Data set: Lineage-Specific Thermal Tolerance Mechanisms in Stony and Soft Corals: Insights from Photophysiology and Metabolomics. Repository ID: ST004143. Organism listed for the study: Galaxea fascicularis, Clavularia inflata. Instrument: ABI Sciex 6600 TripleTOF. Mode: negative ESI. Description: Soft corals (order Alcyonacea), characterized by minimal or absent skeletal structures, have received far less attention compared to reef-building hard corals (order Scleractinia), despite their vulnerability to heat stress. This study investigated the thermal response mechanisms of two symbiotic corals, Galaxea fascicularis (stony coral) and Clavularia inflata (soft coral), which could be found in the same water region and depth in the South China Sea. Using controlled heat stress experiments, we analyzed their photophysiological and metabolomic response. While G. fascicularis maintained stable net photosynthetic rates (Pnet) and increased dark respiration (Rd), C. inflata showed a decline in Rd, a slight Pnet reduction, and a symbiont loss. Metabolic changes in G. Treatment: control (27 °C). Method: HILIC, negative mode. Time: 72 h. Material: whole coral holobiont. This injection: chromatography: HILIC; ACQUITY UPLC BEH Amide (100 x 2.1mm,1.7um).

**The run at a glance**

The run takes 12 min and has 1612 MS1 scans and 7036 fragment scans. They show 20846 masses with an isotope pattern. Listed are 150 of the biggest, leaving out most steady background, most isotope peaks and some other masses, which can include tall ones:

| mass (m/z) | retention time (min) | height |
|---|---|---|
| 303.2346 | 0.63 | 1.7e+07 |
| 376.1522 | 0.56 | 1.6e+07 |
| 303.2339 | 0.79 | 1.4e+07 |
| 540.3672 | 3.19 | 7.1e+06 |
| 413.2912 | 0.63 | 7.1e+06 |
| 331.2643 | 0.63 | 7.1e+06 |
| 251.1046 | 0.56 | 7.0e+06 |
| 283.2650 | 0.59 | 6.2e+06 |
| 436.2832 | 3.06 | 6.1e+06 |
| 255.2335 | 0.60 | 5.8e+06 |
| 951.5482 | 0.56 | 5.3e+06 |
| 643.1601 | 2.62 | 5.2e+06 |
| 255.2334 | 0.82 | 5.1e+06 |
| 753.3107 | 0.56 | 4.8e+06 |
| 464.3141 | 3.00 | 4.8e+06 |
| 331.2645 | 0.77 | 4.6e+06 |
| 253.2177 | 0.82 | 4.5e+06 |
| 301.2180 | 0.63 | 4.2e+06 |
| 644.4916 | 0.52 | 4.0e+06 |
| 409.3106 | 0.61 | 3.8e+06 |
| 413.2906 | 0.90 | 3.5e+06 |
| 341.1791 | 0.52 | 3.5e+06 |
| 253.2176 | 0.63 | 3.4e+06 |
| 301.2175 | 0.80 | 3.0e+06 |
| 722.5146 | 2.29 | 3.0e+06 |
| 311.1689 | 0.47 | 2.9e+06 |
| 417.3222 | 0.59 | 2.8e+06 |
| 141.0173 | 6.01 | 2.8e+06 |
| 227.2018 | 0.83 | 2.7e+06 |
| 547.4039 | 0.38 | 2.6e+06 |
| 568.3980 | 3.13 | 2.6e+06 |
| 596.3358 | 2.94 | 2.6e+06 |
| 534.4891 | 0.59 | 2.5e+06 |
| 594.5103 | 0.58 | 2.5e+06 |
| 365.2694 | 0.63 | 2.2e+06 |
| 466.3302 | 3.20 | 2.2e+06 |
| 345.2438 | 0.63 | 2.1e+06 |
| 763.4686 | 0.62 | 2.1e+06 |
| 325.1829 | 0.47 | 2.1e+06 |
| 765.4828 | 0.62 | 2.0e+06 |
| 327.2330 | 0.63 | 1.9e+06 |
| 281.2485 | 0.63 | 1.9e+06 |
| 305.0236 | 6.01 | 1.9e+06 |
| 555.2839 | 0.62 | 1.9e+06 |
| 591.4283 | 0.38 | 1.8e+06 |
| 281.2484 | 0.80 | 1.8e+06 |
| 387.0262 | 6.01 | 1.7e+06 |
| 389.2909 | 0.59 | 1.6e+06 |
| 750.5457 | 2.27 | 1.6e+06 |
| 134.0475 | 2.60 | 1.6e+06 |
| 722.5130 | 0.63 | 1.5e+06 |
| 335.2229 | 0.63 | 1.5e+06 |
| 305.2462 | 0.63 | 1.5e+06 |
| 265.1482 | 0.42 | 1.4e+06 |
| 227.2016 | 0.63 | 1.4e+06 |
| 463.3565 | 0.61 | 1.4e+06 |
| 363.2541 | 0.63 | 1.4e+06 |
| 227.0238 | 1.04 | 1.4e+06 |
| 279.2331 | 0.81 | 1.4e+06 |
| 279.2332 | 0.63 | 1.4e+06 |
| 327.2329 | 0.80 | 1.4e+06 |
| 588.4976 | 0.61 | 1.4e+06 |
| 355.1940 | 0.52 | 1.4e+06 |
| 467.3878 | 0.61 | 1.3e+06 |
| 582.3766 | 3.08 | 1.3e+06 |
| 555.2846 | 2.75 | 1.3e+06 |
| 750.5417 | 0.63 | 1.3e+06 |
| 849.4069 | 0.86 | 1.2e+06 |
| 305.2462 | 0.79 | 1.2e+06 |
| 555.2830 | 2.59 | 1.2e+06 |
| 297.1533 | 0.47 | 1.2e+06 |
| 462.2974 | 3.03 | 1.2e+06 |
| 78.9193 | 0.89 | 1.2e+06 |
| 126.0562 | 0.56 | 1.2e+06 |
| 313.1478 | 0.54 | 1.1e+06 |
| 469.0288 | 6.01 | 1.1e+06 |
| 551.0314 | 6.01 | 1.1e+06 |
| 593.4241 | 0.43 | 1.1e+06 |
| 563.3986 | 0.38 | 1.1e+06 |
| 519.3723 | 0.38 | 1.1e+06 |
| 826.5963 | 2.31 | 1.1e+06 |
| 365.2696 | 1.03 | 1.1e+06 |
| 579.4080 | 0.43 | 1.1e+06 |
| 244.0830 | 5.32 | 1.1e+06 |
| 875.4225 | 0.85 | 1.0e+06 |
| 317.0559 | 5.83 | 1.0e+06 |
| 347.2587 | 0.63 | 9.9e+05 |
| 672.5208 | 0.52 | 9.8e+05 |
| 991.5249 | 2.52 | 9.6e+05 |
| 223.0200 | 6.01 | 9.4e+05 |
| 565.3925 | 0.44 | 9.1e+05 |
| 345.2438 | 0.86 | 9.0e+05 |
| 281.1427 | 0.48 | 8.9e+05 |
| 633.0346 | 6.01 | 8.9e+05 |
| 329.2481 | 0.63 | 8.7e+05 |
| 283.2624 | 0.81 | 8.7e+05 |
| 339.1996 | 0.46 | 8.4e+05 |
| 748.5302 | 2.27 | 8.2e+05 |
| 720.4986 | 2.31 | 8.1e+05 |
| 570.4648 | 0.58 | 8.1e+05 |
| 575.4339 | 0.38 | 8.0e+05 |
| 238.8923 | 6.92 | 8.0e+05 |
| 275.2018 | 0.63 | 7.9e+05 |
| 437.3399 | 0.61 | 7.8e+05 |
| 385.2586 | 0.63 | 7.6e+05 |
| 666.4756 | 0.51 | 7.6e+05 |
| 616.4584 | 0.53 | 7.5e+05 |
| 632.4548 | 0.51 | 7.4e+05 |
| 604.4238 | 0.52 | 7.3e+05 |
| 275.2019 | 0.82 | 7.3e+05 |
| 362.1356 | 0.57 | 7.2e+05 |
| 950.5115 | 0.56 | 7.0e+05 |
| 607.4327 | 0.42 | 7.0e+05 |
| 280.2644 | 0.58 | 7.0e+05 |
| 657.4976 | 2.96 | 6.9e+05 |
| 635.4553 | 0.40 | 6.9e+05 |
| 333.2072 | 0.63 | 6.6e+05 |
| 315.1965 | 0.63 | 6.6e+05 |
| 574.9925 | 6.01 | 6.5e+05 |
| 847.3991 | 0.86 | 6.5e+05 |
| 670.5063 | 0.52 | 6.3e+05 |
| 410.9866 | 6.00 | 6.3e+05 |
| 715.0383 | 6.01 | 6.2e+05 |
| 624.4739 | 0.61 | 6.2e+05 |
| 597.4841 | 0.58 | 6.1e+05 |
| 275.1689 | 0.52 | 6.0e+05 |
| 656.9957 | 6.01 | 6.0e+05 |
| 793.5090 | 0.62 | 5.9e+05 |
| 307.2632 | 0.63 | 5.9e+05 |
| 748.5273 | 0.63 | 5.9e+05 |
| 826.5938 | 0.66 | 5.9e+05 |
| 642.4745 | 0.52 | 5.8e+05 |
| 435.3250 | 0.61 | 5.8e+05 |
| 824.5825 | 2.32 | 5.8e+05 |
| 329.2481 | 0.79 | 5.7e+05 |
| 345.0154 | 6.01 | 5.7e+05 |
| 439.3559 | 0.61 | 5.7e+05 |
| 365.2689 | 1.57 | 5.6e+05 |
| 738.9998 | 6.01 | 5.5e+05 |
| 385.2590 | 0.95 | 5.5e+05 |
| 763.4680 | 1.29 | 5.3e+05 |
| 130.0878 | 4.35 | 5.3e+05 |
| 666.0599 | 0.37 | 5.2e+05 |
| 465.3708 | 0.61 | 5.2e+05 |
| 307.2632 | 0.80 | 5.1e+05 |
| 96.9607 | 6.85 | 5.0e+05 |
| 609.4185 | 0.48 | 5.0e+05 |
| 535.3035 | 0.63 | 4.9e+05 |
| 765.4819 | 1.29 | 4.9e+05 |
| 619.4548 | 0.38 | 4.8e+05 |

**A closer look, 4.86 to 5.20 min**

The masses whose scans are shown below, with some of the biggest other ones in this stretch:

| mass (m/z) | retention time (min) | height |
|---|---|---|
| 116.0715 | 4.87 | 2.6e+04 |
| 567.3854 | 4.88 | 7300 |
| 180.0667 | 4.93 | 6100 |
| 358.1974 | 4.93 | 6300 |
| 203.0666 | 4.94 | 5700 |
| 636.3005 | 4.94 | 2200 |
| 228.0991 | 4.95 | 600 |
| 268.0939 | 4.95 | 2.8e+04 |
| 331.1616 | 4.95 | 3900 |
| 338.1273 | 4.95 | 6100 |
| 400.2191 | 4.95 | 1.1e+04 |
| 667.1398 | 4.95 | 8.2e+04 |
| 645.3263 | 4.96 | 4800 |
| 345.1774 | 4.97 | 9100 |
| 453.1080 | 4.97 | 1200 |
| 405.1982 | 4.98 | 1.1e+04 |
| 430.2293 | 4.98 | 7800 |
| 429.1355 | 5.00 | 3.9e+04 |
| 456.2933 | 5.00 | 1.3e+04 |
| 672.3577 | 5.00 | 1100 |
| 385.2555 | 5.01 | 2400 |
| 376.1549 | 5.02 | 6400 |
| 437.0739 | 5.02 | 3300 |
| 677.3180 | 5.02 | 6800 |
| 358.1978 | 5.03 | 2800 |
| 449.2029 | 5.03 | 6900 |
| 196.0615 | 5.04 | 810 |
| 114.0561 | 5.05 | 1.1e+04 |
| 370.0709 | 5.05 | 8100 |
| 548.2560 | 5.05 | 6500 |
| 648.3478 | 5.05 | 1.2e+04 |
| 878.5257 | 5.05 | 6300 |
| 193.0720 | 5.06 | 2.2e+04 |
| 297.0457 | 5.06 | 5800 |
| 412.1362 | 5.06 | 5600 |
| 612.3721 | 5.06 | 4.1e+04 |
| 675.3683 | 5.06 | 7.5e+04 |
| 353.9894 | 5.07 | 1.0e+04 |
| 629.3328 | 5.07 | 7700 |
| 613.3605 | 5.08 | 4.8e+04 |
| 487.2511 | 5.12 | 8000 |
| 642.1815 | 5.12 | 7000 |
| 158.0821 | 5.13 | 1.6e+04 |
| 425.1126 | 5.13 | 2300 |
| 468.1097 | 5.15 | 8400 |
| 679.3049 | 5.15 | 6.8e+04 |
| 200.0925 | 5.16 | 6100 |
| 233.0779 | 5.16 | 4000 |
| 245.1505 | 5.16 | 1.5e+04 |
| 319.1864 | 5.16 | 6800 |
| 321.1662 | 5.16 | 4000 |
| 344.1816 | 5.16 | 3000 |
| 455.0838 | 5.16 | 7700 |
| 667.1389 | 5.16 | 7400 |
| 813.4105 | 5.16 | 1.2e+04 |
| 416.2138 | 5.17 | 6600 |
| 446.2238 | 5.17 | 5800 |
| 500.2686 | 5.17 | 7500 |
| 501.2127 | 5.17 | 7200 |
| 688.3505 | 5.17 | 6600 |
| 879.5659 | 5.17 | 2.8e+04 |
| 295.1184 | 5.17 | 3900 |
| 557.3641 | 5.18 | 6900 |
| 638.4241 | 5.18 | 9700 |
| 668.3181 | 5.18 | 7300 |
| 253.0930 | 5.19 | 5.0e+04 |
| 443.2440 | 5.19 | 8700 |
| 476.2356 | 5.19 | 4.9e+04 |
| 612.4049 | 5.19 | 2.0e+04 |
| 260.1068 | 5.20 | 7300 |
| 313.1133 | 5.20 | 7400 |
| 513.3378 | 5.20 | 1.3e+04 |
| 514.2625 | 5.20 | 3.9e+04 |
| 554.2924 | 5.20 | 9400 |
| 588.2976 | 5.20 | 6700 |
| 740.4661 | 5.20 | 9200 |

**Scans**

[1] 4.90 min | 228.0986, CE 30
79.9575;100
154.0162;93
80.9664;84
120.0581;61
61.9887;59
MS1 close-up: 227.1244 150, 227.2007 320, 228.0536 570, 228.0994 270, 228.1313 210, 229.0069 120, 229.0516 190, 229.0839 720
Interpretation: Ion formula probably C9H14N3O4-. This ion alone may not settle the call. Much of the strong signal is not assigned to this ion. The spectrum may be mixed.

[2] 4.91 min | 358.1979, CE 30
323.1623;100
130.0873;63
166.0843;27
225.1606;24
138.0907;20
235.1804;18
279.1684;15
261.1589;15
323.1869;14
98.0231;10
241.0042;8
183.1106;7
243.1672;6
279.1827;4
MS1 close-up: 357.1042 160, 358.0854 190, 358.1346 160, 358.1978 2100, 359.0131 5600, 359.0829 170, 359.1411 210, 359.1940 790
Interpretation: Ion C16H28N3O6-, likely [M-H]- of C16H29N3O6; structure open. Estimated probability 0.96. Class: Polypeptides.
Peaks:
130.0873 = C6H12NO2-
225.1606 = C12H21N2O2- (loss of C4H7NO4)
235.1804 = C14H23N2O- (loss of C2H5NO5)
323.1623 = C16H23N2O5- (loss of H2O + NH3)
Structure candidates for C16H29N3O6 [M-H]-, most likely first:
Asp-Ile-Leu, CCC(C)C(NC(=O)C(N)CC(=O)O)C(=O)NC(CC(C)C)C(=O)O 8%
Asp-Ile-Ile, CCC(C)C(NC(=O)C(NC(=O)C(N)CC(=O)O)C(C)CC)C(=O)O 6%
Asp-Leu-Ile, CCC(C)C(NC(=O)C(CC(C)C)NC(=O)C(N)CC(=O)O)C(=O)O 6%
none of these 80%

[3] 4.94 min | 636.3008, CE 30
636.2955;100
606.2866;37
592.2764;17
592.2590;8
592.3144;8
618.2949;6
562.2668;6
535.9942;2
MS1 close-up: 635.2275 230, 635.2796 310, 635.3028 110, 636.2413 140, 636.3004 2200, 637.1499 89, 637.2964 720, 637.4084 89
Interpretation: No confident formula. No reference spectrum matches.

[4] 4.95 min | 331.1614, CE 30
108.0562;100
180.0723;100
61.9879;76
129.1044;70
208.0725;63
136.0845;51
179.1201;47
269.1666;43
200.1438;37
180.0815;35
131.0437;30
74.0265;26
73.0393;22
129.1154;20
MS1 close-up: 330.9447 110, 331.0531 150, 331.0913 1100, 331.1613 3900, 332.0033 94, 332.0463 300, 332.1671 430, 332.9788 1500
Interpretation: Small ions: 108.0562 C5H6N3-. No confident formula. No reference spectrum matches.

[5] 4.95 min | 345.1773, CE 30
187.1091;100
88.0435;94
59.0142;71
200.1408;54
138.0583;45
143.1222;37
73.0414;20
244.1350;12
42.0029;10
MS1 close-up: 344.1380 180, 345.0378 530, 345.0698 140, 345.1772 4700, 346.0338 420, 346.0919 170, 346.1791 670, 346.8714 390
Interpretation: Ion formula probably C14H25N4O6-. Estimated probability 0.73.
Peaks:
59.0142 = C2H3O2-
73.0414 = C2H5N2O-
187.1091 = C8H15N2O3- (loss of C6H10N2O3)
200.1408 = C9H18N3O2- (loss of C5H7NO4)

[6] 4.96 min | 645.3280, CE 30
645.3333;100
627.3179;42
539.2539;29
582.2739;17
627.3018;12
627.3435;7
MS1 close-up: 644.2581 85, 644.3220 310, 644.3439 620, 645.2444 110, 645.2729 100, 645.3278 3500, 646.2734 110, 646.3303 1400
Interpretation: Mass differences fit H2O to 627.3179. Tentative formulas, best first: C36H45N4O7- 0.10. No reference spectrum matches.

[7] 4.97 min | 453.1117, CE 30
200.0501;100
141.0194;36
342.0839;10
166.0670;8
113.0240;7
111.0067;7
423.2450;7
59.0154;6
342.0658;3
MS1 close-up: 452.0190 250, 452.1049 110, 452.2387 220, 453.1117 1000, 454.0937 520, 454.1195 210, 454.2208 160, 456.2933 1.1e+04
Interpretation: Small ions: 166.0670 C12H8N-, 113.0240 C5H5O3-. No confident formula. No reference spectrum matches.

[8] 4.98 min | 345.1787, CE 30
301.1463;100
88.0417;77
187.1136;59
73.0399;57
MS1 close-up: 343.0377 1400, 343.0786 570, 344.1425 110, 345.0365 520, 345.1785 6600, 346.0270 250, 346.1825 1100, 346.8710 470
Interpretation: Ion formula probably C14H25N4O6-. A better scan would help confirm this.

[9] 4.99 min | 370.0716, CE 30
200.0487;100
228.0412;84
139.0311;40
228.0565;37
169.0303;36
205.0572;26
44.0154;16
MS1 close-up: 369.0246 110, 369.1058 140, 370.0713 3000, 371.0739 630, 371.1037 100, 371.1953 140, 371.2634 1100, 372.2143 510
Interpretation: Tentative formulas, best first: C14H16N3O7S- 0.75. If right, neutral C14H17N3O7S, [M-H]-. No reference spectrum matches.

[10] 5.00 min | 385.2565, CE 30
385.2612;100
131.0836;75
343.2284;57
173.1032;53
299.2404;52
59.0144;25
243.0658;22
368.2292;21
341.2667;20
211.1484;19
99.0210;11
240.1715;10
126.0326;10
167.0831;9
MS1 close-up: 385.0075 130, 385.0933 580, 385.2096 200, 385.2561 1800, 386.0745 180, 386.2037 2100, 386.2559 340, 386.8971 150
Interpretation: Mass differences fit NH3 to 368.2292, CO2 to 341.2667. Small ions: 59.0144 C2H3O2-. No confident formula. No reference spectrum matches.

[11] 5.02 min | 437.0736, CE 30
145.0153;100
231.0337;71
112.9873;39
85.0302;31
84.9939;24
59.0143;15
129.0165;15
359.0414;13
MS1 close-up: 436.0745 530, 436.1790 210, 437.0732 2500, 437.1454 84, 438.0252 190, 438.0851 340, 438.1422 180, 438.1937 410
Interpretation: Ion C18H12F7N2O3-, likely [M-H]- of C18H13F7N2O3; structure open. A better scan would help confirm this. Estimated probability 0.75.
Peaks:
59.0143 = C2H3O2-
84.9939 = C3HO3-
85.0302 = C4H5O2-
145.0153 = C6H2F3N-•
359.0414 = C16H6F7N2- (loss of C2H6O3)
Structure candidates for C18H13F7N2O3 [M-H]-, most likely first:
O=C(NN=Cc1ccc(F)cc1)c1cc(OCC(F)(F)F)ccc1OCC(F)(F)F 39%
none of these 61%

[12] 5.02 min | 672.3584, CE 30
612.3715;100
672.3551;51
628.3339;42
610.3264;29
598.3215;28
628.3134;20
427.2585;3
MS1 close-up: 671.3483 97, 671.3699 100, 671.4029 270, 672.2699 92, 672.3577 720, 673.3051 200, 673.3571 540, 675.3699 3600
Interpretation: Tentative formulas, best first: C34H58NO8S2- 0.22. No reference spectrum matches.

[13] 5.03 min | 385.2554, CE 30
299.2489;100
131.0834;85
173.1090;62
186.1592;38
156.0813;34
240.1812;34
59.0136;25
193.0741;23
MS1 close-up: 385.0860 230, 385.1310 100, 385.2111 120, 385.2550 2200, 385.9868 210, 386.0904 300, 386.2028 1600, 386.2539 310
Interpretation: Small ions: 156.0813 C11H10N-, 59.0136 C2H3O2-. No confident formula. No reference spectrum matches.

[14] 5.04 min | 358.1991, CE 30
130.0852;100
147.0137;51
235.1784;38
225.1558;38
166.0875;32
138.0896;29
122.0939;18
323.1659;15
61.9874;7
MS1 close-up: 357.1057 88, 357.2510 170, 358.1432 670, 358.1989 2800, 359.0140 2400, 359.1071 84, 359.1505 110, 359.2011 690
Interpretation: The ion is C16H28N3O6-. A better scan would help confirm this.

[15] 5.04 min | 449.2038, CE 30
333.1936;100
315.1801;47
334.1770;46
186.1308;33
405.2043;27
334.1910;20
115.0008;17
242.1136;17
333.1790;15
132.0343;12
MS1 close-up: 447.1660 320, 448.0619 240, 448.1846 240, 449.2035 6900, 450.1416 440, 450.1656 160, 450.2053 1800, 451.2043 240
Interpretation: Ion C21H29N4O7-, likely [M-H]- of C21H30N4O7; structure open. Estimated probability 0.93. Class: Polypeptides.
Peaks:
242.1136 = C10H16N3O4-
333.1790 = C13H25N4O6- (loss of C8H4O)
334.1770 = C17H24N3O4- (loss of C4H5NO3)
334.1910 = C18H26N2O4-•

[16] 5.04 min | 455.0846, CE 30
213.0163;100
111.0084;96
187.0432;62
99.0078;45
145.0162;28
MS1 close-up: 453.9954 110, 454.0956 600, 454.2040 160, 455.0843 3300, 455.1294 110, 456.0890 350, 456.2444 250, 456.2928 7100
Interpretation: Ion formula probably C18H14F7N2O4-. This ion alone may not settle the call. Estimated probability 0.67.
Peaks:
99.0078 = C4H3O3-
111.0084 = C5H3O3-

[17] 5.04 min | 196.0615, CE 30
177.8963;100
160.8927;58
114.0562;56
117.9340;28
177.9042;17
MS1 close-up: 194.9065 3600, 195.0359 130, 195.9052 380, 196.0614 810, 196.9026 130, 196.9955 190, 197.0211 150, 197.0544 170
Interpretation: The ion is C9H10NO4-. Much of the strong signal is not assigned to this ion.

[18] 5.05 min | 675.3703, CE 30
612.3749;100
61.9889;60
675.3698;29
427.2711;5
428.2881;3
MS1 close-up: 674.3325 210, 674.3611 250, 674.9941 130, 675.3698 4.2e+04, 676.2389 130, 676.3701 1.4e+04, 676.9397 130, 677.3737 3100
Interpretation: Tentative formulas, best first: C32H55N2O13- 0.21. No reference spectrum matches.

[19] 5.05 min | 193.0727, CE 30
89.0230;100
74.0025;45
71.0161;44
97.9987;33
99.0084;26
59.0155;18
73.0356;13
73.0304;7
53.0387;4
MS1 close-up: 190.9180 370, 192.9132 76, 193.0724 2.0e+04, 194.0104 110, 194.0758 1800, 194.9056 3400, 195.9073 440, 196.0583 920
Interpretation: Ion formula probably C7H13O6-. A better scan would help confirm this. Much of the strong signal is not assigned to this ion.

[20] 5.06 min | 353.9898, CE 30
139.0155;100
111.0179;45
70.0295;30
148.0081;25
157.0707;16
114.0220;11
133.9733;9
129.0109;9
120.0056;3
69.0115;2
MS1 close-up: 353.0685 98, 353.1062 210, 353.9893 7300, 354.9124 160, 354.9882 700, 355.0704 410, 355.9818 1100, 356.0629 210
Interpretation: Tentative formulas, best first: C8H10N3O9P2- 0.62. If right, neutral C8H11N3O9P2, [M-H]-. If C8H10N3O9P2-: fragments: 139.0155 C5H3N2O3-, 133.9733 C2NO6-, 70.0295 C3H4NO-. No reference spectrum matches.

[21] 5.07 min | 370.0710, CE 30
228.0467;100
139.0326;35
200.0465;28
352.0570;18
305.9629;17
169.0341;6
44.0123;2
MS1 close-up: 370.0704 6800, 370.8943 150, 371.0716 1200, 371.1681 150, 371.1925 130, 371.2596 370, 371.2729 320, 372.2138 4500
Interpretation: Tentative formulas, best first: C14H16N3O7S- 0.75. If right, neutral C14H17N3O7S, [M-H]-. If C14H16N3O7S-: fragment formulas: 200.0465 C10H6N3O2-, 139.0326 C6H7N2S-. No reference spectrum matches.

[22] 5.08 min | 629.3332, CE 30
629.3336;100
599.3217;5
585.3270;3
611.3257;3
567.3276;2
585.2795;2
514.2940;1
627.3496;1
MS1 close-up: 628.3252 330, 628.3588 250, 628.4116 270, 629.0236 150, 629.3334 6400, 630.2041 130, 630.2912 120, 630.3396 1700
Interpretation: Ion C35H49O10-, likely [M-H]- of C35H50O10; structure open. A better scan would help confirm this. Estimated probability 0.76.
Peaks:
514.2940 = C30H42O7-•
599.3217 = C34H47O9- (loss of CH2O)
611.3257 = C35H47O9- (loss of H2O)
629.3336 = precursor

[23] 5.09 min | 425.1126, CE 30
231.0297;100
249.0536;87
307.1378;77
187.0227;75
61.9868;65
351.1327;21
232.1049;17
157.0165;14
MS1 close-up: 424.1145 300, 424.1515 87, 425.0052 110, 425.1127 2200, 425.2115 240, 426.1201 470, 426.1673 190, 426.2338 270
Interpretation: Tentative formulas, best first: C17H21N4O7S- 0.14. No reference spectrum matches.

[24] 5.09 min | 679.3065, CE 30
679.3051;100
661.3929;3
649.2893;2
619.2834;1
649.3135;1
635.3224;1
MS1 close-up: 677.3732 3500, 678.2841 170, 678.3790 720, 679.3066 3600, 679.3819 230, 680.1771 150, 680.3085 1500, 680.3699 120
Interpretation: Ion formula probably C40H43N2O8-. A better scan would help confirm this.

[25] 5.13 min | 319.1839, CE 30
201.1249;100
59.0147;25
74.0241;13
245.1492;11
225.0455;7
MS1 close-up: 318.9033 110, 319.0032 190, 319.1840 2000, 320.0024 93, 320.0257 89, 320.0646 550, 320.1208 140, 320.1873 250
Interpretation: Small ions: 74.0241 C2H4NO2-, 59.0147 C2H3O2-. No confident formula. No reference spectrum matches.

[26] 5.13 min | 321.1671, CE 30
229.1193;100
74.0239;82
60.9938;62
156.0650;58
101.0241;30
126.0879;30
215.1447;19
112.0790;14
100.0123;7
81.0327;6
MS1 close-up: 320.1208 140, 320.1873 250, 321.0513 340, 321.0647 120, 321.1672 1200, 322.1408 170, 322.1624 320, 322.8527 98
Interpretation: Small ions: 101.0241 C4H5O3-, 74.0239 C2H4NO2-. Tentative formulas, best first: C13H25N2O7- 0.24. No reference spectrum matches.

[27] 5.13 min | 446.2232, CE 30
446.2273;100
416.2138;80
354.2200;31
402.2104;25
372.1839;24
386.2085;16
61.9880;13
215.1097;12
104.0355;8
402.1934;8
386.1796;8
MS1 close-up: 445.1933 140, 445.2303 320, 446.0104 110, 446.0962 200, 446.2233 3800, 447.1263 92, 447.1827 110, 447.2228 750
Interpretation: Mass differences fit CH2O to 416.2138. Small ions: 104.0355 C3H6NO3-. No confident formula. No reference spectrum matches.

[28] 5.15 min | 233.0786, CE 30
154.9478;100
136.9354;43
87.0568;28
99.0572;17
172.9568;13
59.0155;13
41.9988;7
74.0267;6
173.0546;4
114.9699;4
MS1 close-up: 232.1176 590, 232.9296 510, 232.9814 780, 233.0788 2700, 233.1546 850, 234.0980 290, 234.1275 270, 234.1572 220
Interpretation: Small ions: 99.0572 C4H7N2O-, 87.0568 C3H7N2O-. No confident formula. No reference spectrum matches.

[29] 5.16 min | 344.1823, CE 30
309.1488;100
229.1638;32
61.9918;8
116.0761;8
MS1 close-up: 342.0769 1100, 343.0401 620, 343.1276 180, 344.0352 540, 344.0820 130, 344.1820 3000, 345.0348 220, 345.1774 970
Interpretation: The ion is C15H26N3O6-. A better scan would help confirm this.

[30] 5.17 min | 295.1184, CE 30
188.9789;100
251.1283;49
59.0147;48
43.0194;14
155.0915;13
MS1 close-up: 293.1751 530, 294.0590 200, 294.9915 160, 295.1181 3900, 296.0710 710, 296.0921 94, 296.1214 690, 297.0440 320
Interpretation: Ion formula probably C15H19O6-. Much of the strong signal is not assigned to this ion.

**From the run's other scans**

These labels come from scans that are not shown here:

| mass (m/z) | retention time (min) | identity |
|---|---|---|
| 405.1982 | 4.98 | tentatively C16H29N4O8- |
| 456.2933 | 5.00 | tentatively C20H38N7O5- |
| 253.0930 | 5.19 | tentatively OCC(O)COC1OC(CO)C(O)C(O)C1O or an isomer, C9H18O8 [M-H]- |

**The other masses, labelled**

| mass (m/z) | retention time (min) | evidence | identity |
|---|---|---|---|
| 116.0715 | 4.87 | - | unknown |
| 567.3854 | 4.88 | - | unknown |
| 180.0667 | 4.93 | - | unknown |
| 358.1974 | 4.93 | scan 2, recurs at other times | probably C16H29N3O6 [M-H]- (perhaps background, or a peak's tail) |
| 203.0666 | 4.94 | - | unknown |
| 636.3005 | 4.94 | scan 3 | unknown |
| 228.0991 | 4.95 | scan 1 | tentatively C9H14N3O4- (the spectrum may be mixed) |
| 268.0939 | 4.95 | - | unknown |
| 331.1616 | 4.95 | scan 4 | unknown |
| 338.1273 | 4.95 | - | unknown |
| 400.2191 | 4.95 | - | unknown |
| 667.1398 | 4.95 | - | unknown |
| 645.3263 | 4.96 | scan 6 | unknown |
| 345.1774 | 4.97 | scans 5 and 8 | tentatively C14H25N4O6- |
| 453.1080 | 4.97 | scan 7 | unknown |
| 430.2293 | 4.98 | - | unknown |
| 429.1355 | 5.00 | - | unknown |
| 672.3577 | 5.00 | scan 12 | unknown |
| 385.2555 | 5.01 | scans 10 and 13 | unknown |
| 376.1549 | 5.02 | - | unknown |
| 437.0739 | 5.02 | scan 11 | probably C18H13F7N2O3 [M-H]- |
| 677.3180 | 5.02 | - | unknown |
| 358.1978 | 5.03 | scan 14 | probably C16H28N3O6- |
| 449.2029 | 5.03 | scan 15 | probably C21H30N4O7 [M-H]- |
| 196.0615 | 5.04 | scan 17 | probably C9H10NO4- (the spectrum may be mixed) |
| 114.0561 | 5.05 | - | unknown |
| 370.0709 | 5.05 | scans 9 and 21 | unknown |
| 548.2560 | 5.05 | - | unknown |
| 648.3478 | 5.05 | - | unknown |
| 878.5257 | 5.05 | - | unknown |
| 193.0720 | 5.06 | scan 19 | tentatively C7H13O6- (the spectrum may be mixed) |
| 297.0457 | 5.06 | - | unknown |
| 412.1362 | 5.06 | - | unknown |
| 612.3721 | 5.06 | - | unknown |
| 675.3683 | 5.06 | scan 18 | unknown |
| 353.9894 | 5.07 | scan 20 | unknown |
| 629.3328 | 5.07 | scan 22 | probably C35H50O10 [M-H]- |
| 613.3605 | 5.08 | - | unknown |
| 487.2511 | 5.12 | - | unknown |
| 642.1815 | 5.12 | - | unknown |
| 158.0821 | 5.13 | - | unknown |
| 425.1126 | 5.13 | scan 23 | unknown |
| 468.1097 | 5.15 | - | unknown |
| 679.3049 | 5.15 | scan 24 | tentatively C40H43N2O8- |
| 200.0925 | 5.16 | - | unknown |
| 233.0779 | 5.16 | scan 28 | unknown |
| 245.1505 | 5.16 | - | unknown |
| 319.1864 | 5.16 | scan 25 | unknown |
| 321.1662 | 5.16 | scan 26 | unknown |
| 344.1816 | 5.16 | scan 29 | probably C15H26N3O6- |
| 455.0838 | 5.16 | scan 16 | tentatively C18H14F7N2O4- |
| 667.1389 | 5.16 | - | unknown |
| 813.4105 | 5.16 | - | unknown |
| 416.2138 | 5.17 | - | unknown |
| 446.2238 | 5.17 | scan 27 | unknown |
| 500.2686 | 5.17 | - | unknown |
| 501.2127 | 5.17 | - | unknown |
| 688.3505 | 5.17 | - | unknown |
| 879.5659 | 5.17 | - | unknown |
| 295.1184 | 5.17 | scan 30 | tentatively C15H19O6- (the spectrum may be mixed) |
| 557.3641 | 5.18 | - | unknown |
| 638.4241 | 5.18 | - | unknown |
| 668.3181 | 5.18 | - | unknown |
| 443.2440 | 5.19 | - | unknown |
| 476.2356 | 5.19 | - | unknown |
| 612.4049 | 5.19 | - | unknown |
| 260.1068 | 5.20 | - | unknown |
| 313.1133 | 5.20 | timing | probably [M+CH3COO]- of the molecule that gives 253.0930 (tentatively OCC(O)COC1OC(CO)C(O)C(O)C1O or an isomer) |
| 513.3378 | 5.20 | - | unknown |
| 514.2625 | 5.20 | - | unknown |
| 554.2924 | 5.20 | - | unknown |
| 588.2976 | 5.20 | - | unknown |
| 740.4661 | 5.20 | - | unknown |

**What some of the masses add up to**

- At 5.19 min, 2 masses probably come from one molecule, tentatively OCC(O)COC1OC(CO)C(O)C(O)C1O or an isomer (C9H18O8): 253.0930 [M-H]- and 313.1133 [M+CH3COO]-.